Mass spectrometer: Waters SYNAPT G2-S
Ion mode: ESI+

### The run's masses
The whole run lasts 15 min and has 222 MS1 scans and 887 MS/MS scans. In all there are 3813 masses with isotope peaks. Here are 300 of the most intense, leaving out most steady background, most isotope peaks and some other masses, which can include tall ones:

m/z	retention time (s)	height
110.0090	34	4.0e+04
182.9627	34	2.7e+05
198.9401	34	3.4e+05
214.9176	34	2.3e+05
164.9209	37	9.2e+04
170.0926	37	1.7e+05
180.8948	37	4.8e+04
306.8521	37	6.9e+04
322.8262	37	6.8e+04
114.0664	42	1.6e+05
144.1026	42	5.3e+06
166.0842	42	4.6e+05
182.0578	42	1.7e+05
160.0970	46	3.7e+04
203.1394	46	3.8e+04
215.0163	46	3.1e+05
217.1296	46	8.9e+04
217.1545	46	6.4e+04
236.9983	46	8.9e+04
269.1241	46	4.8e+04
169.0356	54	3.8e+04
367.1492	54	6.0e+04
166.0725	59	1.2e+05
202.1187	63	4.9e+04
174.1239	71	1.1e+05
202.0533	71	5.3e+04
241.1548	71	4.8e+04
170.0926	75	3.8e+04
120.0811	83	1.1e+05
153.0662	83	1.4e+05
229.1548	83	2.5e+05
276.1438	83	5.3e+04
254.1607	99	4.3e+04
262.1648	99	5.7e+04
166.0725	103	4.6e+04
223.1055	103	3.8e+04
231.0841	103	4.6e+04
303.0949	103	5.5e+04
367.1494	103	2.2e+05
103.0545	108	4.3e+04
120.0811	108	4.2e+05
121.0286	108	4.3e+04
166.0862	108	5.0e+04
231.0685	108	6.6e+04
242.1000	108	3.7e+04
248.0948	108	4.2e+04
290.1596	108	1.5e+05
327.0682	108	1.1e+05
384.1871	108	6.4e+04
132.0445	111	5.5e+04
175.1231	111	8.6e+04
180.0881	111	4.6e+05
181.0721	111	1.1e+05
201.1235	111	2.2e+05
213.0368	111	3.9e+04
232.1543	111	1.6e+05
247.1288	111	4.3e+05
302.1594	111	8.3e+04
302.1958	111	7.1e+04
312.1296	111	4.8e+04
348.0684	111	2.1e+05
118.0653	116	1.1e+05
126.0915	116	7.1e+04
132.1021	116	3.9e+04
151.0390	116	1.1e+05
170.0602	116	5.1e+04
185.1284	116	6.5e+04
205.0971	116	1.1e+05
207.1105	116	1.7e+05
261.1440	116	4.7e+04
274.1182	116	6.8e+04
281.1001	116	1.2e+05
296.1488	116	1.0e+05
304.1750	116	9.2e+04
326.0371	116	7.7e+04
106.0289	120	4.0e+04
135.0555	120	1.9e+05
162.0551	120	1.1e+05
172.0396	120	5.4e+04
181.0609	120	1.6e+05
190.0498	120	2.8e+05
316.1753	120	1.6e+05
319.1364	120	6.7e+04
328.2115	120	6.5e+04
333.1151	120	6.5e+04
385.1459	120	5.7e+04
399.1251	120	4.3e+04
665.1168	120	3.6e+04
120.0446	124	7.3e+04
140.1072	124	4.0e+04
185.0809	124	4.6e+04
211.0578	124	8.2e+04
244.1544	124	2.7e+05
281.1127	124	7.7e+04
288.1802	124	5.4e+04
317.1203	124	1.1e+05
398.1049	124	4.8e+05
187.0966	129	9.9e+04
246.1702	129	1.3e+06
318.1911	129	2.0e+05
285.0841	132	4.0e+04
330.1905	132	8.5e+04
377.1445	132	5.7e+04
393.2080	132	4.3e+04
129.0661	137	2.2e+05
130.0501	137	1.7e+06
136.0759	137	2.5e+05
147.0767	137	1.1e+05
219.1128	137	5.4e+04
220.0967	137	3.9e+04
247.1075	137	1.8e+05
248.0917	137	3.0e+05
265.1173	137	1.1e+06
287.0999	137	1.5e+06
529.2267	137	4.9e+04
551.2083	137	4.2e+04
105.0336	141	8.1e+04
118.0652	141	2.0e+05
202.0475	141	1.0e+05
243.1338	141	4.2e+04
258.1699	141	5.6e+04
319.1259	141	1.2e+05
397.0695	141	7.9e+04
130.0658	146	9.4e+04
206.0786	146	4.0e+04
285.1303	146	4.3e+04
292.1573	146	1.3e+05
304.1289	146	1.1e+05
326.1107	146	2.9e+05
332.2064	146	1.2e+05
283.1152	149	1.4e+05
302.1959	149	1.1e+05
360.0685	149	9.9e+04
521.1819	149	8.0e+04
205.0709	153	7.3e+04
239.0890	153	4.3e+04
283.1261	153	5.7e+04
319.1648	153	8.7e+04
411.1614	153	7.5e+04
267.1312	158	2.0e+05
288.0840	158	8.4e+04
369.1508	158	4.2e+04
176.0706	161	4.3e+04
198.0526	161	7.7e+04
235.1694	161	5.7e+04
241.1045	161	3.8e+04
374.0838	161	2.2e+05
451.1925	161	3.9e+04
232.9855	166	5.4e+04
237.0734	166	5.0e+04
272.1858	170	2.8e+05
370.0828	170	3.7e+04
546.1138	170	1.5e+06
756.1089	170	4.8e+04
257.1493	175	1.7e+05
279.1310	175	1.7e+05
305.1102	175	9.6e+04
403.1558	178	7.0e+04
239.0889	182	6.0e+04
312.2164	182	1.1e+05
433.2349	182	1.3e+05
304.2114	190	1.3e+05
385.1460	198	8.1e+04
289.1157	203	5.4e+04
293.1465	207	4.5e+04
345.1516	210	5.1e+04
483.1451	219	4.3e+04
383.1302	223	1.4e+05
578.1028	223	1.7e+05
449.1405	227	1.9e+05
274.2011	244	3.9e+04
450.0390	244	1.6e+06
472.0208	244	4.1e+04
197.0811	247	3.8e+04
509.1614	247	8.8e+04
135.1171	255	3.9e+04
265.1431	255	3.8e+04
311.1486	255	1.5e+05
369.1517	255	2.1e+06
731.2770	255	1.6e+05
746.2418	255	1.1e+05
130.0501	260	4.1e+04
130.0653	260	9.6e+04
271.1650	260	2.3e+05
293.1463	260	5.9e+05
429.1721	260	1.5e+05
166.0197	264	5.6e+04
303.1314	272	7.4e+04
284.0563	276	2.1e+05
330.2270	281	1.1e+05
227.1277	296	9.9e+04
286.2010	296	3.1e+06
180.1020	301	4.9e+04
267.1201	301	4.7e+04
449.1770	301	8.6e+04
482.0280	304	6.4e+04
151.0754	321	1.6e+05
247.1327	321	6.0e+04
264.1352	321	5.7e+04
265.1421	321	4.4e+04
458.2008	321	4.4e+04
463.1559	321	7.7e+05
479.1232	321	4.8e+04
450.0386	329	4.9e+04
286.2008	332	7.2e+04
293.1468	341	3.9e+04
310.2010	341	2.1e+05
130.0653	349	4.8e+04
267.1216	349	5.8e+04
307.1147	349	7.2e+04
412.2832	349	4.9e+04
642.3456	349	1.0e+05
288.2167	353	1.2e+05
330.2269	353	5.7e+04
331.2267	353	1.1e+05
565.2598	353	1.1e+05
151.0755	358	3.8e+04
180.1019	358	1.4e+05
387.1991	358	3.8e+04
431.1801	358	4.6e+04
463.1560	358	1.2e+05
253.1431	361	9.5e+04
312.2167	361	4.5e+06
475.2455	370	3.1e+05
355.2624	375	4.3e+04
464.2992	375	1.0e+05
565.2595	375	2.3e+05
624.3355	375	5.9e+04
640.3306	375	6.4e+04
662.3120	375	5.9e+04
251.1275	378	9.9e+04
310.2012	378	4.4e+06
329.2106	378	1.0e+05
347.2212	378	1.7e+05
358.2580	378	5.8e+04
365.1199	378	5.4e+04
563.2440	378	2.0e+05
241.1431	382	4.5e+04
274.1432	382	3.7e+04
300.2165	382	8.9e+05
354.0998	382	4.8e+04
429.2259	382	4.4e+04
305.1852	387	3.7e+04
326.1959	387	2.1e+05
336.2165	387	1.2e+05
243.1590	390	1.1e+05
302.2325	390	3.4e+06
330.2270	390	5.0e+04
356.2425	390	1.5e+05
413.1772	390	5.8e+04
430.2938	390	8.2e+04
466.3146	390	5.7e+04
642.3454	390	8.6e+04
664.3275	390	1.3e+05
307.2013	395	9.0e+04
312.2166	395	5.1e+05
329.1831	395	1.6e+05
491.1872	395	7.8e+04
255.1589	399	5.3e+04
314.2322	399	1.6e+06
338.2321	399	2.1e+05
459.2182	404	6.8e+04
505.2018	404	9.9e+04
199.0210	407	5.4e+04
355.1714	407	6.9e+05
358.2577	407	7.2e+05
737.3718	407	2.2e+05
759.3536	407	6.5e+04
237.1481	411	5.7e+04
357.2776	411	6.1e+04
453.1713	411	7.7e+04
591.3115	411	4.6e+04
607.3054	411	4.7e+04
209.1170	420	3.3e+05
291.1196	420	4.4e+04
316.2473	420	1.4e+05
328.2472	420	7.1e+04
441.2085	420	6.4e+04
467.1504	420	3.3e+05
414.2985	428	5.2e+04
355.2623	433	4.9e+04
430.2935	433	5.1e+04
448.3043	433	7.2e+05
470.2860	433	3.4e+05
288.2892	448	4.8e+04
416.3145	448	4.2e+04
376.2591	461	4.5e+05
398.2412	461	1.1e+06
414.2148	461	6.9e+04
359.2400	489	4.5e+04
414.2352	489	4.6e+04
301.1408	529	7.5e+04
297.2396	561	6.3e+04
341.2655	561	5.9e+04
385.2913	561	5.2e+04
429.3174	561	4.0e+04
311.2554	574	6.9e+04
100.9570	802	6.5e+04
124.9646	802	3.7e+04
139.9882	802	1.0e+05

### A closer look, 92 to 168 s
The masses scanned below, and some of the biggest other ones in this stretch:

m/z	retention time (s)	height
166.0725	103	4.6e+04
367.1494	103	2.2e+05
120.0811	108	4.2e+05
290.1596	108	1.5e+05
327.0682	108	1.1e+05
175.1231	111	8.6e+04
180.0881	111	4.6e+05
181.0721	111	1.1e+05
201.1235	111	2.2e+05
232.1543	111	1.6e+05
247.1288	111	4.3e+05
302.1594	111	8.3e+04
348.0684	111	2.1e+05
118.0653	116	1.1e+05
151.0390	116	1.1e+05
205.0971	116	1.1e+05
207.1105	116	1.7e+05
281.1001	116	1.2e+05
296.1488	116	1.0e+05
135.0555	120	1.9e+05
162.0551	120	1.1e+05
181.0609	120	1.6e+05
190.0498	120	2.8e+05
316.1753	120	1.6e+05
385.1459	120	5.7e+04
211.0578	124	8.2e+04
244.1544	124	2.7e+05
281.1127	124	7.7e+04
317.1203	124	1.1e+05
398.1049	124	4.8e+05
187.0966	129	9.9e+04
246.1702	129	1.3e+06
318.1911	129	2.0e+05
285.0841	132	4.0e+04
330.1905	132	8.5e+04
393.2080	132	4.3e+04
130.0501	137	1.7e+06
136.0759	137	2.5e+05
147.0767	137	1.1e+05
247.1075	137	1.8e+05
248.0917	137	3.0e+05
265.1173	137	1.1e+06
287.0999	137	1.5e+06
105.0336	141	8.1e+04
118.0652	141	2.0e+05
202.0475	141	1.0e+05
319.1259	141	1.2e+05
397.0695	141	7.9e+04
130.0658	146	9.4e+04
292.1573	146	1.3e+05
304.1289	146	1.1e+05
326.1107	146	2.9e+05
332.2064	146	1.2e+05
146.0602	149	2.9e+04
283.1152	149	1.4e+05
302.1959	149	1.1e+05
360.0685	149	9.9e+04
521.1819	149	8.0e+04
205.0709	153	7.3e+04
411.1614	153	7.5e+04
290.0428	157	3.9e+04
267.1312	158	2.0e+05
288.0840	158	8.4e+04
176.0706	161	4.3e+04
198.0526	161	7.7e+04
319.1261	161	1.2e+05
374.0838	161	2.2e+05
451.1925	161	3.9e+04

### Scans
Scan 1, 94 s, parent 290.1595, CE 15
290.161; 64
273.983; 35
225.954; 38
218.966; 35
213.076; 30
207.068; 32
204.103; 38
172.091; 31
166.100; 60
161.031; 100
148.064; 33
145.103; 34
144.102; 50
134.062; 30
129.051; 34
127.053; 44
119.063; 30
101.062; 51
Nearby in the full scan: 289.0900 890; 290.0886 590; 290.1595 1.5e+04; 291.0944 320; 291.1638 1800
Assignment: Ion formula probably C13H24NO6+. This scan alone may not settle the call. Much of the strong signal is not assigned to this ion.

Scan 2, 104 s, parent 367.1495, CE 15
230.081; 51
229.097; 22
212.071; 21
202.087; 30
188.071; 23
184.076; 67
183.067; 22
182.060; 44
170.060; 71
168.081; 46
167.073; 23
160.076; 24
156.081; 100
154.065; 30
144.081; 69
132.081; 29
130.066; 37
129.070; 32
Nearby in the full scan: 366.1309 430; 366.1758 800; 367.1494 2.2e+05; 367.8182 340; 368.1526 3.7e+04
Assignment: Tentative: 1-beta-D-Glucopyranosyl-L-tryptophan (C17H22N2O7, [M+H]+), NC(Cc1cn(C2OC(CO)C(O)C(O)C2O)c2ccccc12)C(=O)O, or a close isomer. Class: Nucleoside and nucleotide analogues.
Peaks: 129.070 = C10H9+ | 130.066 = C9H8N+ | 132.081 = C9H10N+ | 144.081 = C10H10N+ | 156.081 = C11H10N+ | 160.076 = C10H10NO+ | 168.081 = C12H10N+ | 170.060 = C11H8NO+ | 182.060 = C12H8NO+ | 184.076 = C12H10NO+ | 188.071 = C11H10NO2+ | 202.087 = C12H12NO2+ | 229.097 = C13H13N2O2+ | 230.081 = C13H12NO3+

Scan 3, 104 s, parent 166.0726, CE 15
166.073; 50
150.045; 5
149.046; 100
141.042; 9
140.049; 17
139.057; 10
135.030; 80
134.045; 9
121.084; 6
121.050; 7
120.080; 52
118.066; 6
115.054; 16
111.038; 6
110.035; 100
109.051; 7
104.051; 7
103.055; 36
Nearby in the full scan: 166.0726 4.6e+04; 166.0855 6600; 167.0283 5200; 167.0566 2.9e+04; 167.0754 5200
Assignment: C6H8N5O+; most likely C6H7N5O as [M+H]+. No structure assigned. Class: Imidazopyrimidines.
Peaks: 109.051 = C4H5N4+ loss of C2H3NO | 110.035 = C4H4N3O+ loss of C2H4N2 | 121.050 = C5H5N4+ loss of CH3NO | 134.045 = C5H4N5+ loss of CH4O | 135.030 = C5H3N4O+ loss of CH5N | 149.046 = C6H5N4O+ loss of NH3 | 166.073 = C6H8N5O+ precursor
Chance of each structure for C6H7N5O [M+H]+: 1-Methylguanine, Cn1c(N)nc2nc[nH]c2c1=O: 0.19 | 2-(methylamino)-1,7-dihydropurin-6-one, CNc1nc2nc[nH]c2c(=O)[nH]1: 0.06 | Cn1c(=O)[nH]c2[nH]cnc2c1=N: 0.05 | none of these: 0.70

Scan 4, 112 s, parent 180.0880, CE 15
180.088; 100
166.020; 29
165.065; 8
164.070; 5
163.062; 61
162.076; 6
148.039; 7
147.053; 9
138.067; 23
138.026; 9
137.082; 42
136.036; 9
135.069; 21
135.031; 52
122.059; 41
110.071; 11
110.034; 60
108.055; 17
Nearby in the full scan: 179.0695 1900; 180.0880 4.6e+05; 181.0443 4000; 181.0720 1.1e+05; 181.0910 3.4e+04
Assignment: C7H10N5O+; most likely C7H9N5O as [M+H]+. No structure assigned.
Peaks: 108.055 = C5H6N3+ loss of C2H4N2O | 110.034 = C4H4N3O+ loss of C3H6N2 | 110.071 = C5H8N3+ loss of C2H2N2O | 135.031 = C5H3N4O+ loss of C2H7N | 137.082 = C6H9N4+ loss of HNCO | 138.067 = C6H8N3O+ loss of CH2N2 | 162.076 = C7H8N5+ loss of H2O | 163.062 = C7H7N4O+ loss of NH3 | 180.088 = C7H10N5O+ precursor
Chance of each structure for C7H9N5O [M+H]+: CN(C)c1nc2nc[nH]c2c(=O)[nH]1: 0.34 | none of these: 0.66

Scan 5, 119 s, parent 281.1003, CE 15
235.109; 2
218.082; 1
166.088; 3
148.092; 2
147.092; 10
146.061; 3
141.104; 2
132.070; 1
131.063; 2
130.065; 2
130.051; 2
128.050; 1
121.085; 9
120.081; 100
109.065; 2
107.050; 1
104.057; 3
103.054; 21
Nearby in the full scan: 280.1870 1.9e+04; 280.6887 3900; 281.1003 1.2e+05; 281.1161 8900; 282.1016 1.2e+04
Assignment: C10H13N6O4+; most likely C10H12N6O4 as [M+H]+. No structure assigned. This scan alone may not settle the call.
Chance of each structure for C10H12N6O4 [M+H]+: 3-hydroxy-2-(7H-purin-6-ylcarbamoylamino)butanoic acid, CC(O)C(NC(=O)Nc1ncnc2nc[nH]c12)C(=O)O: 0.15 | none of these: 0.85

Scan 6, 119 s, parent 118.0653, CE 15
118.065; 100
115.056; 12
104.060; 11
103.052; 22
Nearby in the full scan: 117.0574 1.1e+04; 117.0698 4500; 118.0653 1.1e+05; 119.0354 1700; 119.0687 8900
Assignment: Composition C8H8N+; not identified further. Possibly formed in the source.

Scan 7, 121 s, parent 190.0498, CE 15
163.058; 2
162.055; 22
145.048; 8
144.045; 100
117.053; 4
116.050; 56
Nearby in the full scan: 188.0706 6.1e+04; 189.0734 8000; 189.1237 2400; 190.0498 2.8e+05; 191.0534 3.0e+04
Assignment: Likely Kynurenic acid, O=C(O)c1cc(=O)c2ccccc2[nH]1 (C10H7NO3, [M+H]+). Class: Quinolines and derivatives.
Peaks: 116.050 = C8H6N+ loss of C2H2O3 | 144.045 = C9H6NO+ loss of CH2O2 | 162.055 = C9H8NO2+ loss of CO
Chance of each structure for C10H7NO3 [M+H]+: Kynurenic acid, O=C(O)c1cc(=O)c2ccccc2[nH]1: 0.89 | none of these: 0.11

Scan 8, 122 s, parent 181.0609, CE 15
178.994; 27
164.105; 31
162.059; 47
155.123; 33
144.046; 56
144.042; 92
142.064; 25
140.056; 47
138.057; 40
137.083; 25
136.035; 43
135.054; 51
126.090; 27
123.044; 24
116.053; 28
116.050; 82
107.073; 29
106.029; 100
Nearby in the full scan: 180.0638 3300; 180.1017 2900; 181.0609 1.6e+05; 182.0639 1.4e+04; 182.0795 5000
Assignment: Ion formula probably C8H9N2O3+. Much of the strong signal is not assigned to this ion.

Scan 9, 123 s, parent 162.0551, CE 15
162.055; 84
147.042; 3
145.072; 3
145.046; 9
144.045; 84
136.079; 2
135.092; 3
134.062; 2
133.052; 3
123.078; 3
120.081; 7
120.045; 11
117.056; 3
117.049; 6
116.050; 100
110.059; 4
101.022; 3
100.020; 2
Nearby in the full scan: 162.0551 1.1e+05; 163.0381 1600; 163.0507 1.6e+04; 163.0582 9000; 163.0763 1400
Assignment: Comes out with scan 7, which has this ion among its fragments, so it may be a piece formed before the scan. From this scan alone: Composition C9H8NO2+; not identified further. Possibly formed in the source.
Peaks: 116.050 = C8H6N+ loss of CH2O2 | 120.045 = C7H6NO+ loss of C2H2O | 144.045 = C9H6NO+ loss of H2O | 162.055 = C9H8NO2+ precursor

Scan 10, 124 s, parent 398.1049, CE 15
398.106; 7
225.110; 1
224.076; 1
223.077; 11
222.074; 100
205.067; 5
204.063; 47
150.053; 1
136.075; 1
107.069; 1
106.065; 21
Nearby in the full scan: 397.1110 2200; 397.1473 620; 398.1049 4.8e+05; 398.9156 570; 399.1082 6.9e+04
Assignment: C15H19F3NO8+; most likely C15H18F3NO8 as [M+H]+. No structure assigned.
Peaks: 222.074 = C9H11F3NO2+ | 398.106 = C15H19F3NO8+ precursor
Chance of each structure for C15H18F3NO8 [M+H]+: Cc1c(OCC(F)(F)F)ccnc1COC1OC(C(=O)O)C(O)C(O)C1O (in silico): 0.22 | none of these: 0.78

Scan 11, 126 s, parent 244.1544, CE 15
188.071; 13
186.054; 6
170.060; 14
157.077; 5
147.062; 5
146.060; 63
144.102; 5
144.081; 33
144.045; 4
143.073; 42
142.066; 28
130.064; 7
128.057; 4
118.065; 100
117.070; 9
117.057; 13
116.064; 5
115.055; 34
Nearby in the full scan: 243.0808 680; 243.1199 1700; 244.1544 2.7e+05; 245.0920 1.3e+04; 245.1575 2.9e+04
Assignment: Ion formula probably C12H22NO4+. This scan alone may not settle the call.
Peaks: 115.055 = C9H7+ | 117.070 = C9H9+ | 118.065 = C8H8N+ | 130.064 = C9H8N+ | 142.066 = C10H8N+ | 144.081 = C10H10N+ | 144.102 = C7H14NO2+ | 146.060 = C9H8NO+

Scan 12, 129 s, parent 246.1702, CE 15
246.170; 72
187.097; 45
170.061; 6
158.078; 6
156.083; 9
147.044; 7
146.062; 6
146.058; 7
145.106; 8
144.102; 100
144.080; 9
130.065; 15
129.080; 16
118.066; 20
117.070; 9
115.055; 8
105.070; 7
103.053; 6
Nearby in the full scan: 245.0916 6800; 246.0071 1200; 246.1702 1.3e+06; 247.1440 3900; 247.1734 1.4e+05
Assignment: Composition C12H24NO4+; not identified further. Class: Fatty Acyls.
Peaks: 103.053 = C8H7+ | 105.070 = C8H9+ | 115.055 = C9H7+ | 117.070 = C9H9+ | 118.066 = C8H8N+ | 130.065 = C9H8N+ | 144.080 = C10H10N+ | 144.102 = C7H14NO2+ | 187.097 = C9H15O4+ loss of C3H9N | 246.170 = C12H24NO4+ precursor

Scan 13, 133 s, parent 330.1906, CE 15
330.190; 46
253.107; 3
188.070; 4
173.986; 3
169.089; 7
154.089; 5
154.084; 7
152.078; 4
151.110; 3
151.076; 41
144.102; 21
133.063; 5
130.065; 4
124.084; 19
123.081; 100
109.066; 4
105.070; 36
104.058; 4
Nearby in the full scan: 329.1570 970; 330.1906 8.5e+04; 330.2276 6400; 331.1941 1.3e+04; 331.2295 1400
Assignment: Tentatively the lipid CAR 9:2;O2 (C16H27NO6, [M+H]+).
Peaks: 105.070 = C8H9+ | 109.066 = C7H9O+ | 123.081 = C8H11O+ | 144.102 = C7H14NO2+ | 151.076 = C9H11O2+ | 330.190 = C16H28NO6+ precursor

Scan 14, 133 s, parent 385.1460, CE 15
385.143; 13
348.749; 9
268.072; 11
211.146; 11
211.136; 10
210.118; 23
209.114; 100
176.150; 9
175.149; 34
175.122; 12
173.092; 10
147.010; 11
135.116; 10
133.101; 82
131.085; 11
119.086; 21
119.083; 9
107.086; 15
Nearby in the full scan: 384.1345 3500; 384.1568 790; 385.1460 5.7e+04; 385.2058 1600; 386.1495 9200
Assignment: C16H26NaO9+; most likely C16H26O9 as [M+Na]+. No structure assigned. This scan alone may not settle the call.
Peaks: 107.086 = C8H11+ | 119.086 = C9H11+ | 131.085 = C10H11+ | 133.101 = C10H13+ | 135.116 = C10H15+ | 173.092 = C10H14NaO+ | 175.149 = C13H19+ | 209.114 = C10H18NaO3+ | 385.143 = C16H26NaO9+ precursor

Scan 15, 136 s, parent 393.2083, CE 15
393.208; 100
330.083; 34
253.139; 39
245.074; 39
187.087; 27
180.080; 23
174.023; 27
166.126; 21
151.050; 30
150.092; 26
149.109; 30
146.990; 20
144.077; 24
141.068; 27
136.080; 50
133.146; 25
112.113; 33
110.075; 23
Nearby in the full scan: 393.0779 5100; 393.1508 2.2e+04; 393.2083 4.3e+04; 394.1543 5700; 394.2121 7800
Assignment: Ion formula probably C16H34NaO9+. This ion alone may not settle the call. Much of the strong signal is not assigned to this ion.

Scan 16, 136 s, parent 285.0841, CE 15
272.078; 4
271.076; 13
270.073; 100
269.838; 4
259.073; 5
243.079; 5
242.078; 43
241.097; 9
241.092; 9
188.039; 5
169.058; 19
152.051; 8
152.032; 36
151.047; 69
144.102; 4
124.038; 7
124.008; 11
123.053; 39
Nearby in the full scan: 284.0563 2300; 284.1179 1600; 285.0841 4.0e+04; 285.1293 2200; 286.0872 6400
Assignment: C13H14N2NaO4+; most likely C13H14N2O4 as [M+Na]+. No structure assigned.
Peaks: 123.053 = C4H8N2NaO+ | 124.038 = C4H7NNaO2+ | 151.047 = C5H8N2NaO2+ | 152.032 = C5H7NNaO3+ | 169.058 = C5H10N2NaO3+ | 241.097 = C12H14N2NaO2+ loss of CO2 | 242.078 = C12H13NNaO3+ loss of HNCO

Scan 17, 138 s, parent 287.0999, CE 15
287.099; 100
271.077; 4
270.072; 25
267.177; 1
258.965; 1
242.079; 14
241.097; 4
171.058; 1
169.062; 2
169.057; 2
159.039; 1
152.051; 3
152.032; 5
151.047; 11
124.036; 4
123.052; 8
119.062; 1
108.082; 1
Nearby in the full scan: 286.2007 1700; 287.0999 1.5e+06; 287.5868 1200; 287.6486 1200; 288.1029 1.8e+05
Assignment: [M+Na]+ of C13H16N2O4: Phenylacetylglutamine, NC(=O)CCC(NC(=O)Cc1ccccc1)C(=O)O. Class: Carboxylic acids and derivatives.
Peaks: 108.082 = C7H10N+ | 119.062 = C7H7N2+ | 123.052 = C4H8N2NaO+ | 124.036 = C4H7NNaO2+ | 151.047 = C5H8N2NaO2+ | 152.032 = C5H7NNaO3+ | 242.079 = C12H13NNaO3+ loss of CH3NO | 270.072 = C13H13NNaO4+ loss of NH3 | 287.099 = C13H16N2NaO4+ precursor
Chance of each structure for C13H16N2O4 [M+Na]+: Phenylacetylglutamine, NC(=O)CCC(NC(=O)Cc1ccccc1)C(=O)O: 0.90 | none of these: 0.10

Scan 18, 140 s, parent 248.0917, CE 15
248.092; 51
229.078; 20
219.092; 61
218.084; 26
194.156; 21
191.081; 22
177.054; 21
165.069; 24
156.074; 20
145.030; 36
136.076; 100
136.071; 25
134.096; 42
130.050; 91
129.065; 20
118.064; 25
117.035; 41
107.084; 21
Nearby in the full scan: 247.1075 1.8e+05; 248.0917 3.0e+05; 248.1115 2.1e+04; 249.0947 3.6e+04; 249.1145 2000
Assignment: Ion formula probably C13H14NO4+. This scan alone may not settle the call.

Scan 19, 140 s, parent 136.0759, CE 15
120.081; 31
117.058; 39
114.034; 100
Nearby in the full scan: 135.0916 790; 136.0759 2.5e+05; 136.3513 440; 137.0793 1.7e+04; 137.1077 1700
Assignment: Elutes with scan 18, which has this ion among its fragments, so it may be a piece formed before the scan. Going by this scan only: Ion formula probably C8H10NO+. Much of the strong signal is not assigned to this ion.

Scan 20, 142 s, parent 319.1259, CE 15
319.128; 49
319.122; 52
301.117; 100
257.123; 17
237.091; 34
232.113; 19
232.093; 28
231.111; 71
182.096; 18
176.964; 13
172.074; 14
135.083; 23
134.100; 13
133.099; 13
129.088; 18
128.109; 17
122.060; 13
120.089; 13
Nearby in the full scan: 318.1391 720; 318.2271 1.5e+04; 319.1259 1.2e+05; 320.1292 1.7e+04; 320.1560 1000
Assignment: C14H20N2NaO5+; most likely C14H20N2O5 as [M+Na]+. No structure assigned. This scan alone may not settle the call.
Peaks: 122.060 = C7H8NO+ | 172.074 = C9H11NNaO+ | 182.096 = C13H12N+ | 232.093 = C11H15NNaO3+ loss of C3H5NO2 | 301.117 = C14H18N2NaO4+ loss of H2O | 319.128 = C14H20N2NaO5+ precursor
Chance of each structure for C14H20N2O5 [M+Na]+: CC(=O)NC(CCCCn1c(C=O)ccc1CO)C(=O)O (in silico): 0.18 | CC=CC1CC(C(=O)O)N2C(=O)CC(O)C(NC(C)=O)C12: 0.06 | none of these: 0.76

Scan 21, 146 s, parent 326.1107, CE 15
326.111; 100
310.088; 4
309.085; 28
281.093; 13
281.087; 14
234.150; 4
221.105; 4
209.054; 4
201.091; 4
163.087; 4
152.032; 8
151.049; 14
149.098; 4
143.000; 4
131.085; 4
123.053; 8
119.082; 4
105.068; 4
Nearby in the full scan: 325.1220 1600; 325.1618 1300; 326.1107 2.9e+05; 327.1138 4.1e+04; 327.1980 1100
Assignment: Likely indol-3-ylacetylglutamine, NC(=O)CCC(NC(=O)Cc1c[nH]c2ccccc12)C(=O)O (C15H17N3O4, [M+Na]+). Class: Carboxylic acids and derivatives. This scan alone may not settle the call.
Peaks: 123.053 = C4H8N2NaO+ | 131.085 = C10H11+ | 149.098 = C10H13O+ | 151.049 = C5H8N2NaO2+ | 152.032 = C5H7NNaO3+ | 163.087 = C9H11N2O+ | 201.091 = C13H13O2+ | 221.105 = C13H14N2Na+ | 309.085 = C15H14N2NaO4+ loss of NH3 | 326.111 = C15H17N3NaO4+ precursor
Chance of each structure for C15H17N3O4 [M+Na]+: indol-3-ylacetylglutamine, NC(=O)CCC(NC(=O)Cc1c[nH]c2ccccc12)C(=O)O: 0.70 | NC(=O)CCC(NC(=O)Cc1cc2ccccc2[nH]1)C(=O)O: 0.03 | none of these: 0.27

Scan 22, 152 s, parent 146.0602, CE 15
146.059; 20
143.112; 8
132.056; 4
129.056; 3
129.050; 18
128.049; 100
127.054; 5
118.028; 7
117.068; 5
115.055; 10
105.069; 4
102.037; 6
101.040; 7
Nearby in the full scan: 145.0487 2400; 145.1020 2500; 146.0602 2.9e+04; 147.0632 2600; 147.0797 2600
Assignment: Composition C9H8NO+; not identified further. This scan alone may not settle the call.
Peaks: 118.028 = C7H4NO+ loss of C2H4 | 128.049 = C9H6N+ loss of H2O | 146.059 = C9H8NO+ precursor

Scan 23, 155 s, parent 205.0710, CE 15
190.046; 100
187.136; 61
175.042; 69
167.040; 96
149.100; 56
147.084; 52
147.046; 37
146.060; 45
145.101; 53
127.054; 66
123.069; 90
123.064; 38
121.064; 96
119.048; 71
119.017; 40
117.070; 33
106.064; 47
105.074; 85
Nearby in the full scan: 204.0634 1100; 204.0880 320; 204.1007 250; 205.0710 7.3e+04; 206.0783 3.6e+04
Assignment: No confident formula. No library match.

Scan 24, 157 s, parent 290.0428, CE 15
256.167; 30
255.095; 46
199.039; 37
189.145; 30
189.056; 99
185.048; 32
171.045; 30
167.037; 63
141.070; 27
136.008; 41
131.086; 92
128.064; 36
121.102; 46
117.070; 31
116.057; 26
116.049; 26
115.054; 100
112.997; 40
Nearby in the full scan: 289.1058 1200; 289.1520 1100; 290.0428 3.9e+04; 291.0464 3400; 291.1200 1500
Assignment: Fragments with one fitting formula: 116.049 C8H6N+, 115.054 C9H7+. No confident formula. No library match.

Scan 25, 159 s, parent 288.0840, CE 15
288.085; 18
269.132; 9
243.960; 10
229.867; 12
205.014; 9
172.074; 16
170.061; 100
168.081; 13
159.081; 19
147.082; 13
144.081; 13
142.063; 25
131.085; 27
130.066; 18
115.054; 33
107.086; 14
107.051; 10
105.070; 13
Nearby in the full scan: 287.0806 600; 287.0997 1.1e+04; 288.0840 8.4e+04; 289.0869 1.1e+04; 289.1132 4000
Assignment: Fragments with one fitting formula: 144.081 C10H10N+, 130.066 C9H8N+, 107.086 C8H11+, 105.070 C8H9+. Commonly read as 130.066 (indole methylene), though other structures fit. Tentative formulas, best first: C15H14NO5+, score 0.26; C13H15NNaO5+, score 0.16. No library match.

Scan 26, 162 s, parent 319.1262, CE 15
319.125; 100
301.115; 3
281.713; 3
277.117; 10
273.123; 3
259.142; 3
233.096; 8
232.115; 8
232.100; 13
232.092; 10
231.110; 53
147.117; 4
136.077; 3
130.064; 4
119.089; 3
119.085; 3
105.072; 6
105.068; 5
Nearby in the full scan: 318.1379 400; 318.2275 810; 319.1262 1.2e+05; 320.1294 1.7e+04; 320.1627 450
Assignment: Ion formula probably C14H20N2NaO5+. This ion alone may not settle the call.
Peaks: 119.085 = C9H11+ | 136.077 = C8H10NO+ | 147.117 = C11H15+ | 231.110 = C11H16N2NaO2+ loss of C3H4O3 | 273.123 = C13H18N2NaO3+ loss of CH2O2 | 277.117 = C12H18N2NaO4+ loss of C2H2O | 301.115 = C14H18N2NaO4+ loss of H2O | 319.125 = C14H20N2NaO5+ precursor

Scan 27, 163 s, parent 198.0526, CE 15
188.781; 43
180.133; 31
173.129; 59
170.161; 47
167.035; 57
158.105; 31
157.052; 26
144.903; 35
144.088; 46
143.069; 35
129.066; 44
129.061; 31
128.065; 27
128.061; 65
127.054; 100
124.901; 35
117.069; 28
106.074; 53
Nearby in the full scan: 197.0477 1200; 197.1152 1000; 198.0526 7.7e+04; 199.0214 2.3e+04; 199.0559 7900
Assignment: Ion formula probably C10H9NNaO2+. This ion alone may not settle the call. Much of the strong signal is not assigned to this ion.

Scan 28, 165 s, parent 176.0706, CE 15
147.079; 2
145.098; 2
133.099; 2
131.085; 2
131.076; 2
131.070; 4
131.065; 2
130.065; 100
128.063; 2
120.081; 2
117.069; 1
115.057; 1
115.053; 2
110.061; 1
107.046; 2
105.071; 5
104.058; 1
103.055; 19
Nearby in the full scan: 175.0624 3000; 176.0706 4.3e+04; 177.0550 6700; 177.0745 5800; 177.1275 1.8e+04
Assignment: C10H10NO2+; most likely C10H9NO2 as [M+H]+. No structure assigned. Class: Indoles and derivatives.
Peaks: 103.055 = C8H7+ loss of C2H3NO2 | 105.071 = C8H9+ loss of C2HNO2 | 130.065 = C9H8N+ loss of CH2O2
Chance of each structure for C10H9NO2 [M+H]+: Indole-3-acetic acid, O=C(O)Cc1c[nH]c2ccccc12: 0.46 | none of these: 0.54

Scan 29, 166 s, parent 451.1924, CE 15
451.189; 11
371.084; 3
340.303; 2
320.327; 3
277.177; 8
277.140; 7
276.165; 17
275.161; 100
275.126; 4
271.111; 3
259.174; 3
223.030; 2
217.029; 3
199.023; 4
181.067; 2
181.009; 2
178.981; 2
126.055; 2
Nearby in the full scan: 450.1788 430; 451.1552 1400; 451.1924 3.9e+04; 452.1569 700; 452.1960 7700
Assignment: Ion formula probably C21H32NaO9+.
Peaks: 275.161 = C15H24NaO3+ | 277.140 = C14H22NaO4+ | 277.177 = C15H26NaO3+ | 451.189 = C21H32NaO9+ precursor

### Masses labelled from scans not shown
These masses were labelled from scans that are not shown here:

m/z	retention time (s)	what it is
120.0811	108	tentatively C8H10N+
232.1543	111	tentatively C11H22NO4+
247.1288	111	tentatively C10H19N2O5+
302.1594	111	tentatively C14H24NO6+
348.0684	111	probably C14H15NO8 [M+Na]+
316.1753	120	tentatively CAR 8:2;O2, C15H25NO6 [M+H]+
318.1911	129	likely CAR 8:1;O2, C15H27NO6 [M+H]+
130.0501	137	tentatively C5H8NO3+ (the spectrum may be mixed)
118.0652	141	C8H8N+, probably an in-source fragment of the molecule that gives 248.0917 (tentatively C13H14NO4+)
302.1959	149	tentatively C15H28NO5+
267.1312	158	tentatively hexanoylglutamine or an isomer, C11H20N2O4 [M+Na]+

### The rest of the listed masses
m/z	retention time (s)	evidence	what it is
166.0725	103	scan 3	probably C6H7N5O [M+H]+
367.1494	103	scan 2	tentatively 1-beta-D-Glucopyranosyl-L-tryptophan or an isomer, C17H22N2O7 [M+H]+
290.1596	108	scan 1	tentatively C13H24NO6+ (the spectrum may be mixed)
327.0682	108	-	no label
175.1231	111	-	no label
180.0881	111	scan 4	probably C7H9N5O [M+H]+
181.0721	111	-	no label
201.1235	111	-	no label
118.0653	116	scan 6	probably C8H8N+
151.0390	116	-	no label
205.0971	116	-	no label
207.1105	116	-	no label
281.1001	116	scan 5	probably C10H12N6O4 [M+H]+
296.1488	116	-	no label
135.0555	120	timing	probably an in-source fragment of the molecule that gives 181.0609 (tentatively C8H9N2O3+)
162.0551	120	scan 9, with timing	C9H8NO2+, probably an in-source fragment of the molecule that gives 190.0498 (likely Kynurenic acid)
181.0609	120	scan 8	tentatively C8H9N2O3+ (the spectrum may be mixed)
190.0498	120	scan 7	likely Kynurenic acid, C10H7NO3 [M+H]+
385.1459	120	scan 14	probably C16H26O9 [M+Na]+
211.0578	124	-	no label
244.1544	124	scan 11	tentatively C12H22NO4+, in a PEG-type series, so probably a contaminant
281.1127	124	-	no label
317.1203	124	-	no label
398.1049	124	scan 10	probably C15H18F3NO8 [M+H]+
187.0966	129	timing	probably an in-source fragment of the molecule that gives 246.1702 (C12H24NO4+)
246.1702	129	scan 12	C12H24NO4+
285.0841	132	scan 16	probably C13H14N2O4 [M+Na]+
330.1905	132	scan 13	tentatively CAR 9:2;O2, C16H27NO6 [M+H]+
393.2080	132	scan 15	tentatively C16H34NaO9+ (the spectrum may be mixed)
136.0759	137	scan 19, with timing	C8H10NO+, probably an in-source fragment of the molecule that gives 248.0917 (tentatively C13H14NO4+)
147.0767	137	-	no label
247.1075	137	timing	probably [M+H-H2O]+ of the molecule that gives 287.0999 (Phenylacetylglutamine)
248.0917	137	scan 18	tentatively C13H14NO4+
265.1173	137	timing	probably [M+H]+ of the molecule that gives 287.0999 (Phenylacetylglutamine)
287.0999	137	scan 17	Phenylacetylglutamine, C13H16N2O4 [M+Na]+
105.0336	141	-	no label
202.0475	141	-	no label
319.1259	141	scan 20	probably C14H20N2O5 [M+Na]+
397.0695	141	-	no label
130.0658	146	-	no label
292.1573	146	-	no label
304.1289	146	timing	probably [M+H]+ of the molecule that gives 326.1107 (likely indol-3-ylacetylglutamine)
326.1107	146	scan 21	likely indol-3-ylacetylglutamine, C15H17N3O4 [M+Na]+
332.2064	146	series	likely a PEG-type polymer or detergent, in a series with steps of C2H4O
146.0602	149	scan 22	probably C9H8NO+
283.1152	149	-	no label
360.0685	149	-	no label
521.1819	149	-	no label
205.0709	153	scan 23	no label
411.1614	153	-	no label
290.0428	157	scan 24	no label
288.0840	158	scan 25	no label
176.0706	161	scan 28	probably C10H9NO2 [M+H]+
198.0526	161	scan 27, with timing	probably [M+Na]+ of the molecule that gives 176.0706 (C10H9NO2)
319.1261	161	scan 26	tentatively C14H20N2NaO5+
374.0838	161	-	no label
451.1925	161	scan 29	tentatively C21H32NaO9+

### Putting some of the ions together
- At 120 s, 2 masses probably come from one molecule, likely Kynurenic acid (C10H7NO3): 190.0498 [M+H]+ and 162.0551 fragment.
- At 137 s, 3 masses probably come from one molecule, Phenylacetylglutamine (C13H16N2O4): 287.0999 [M+Na]+, 265.1173 [M+H]+ and 247.1075 [M+H-H2O]+.
- At 146 s, 2 masses probably come from one molecule, likely indol-3-ylacetylglutamine (C15H17N3O4): 326.1107 [M+Na]+ and 304.1289 [M+H]+.
- At 161 s, 2 masses probably come from one molecule, C10H9NO2: 176.0706 [M+H]+ and 198.0526 [M+Na]+.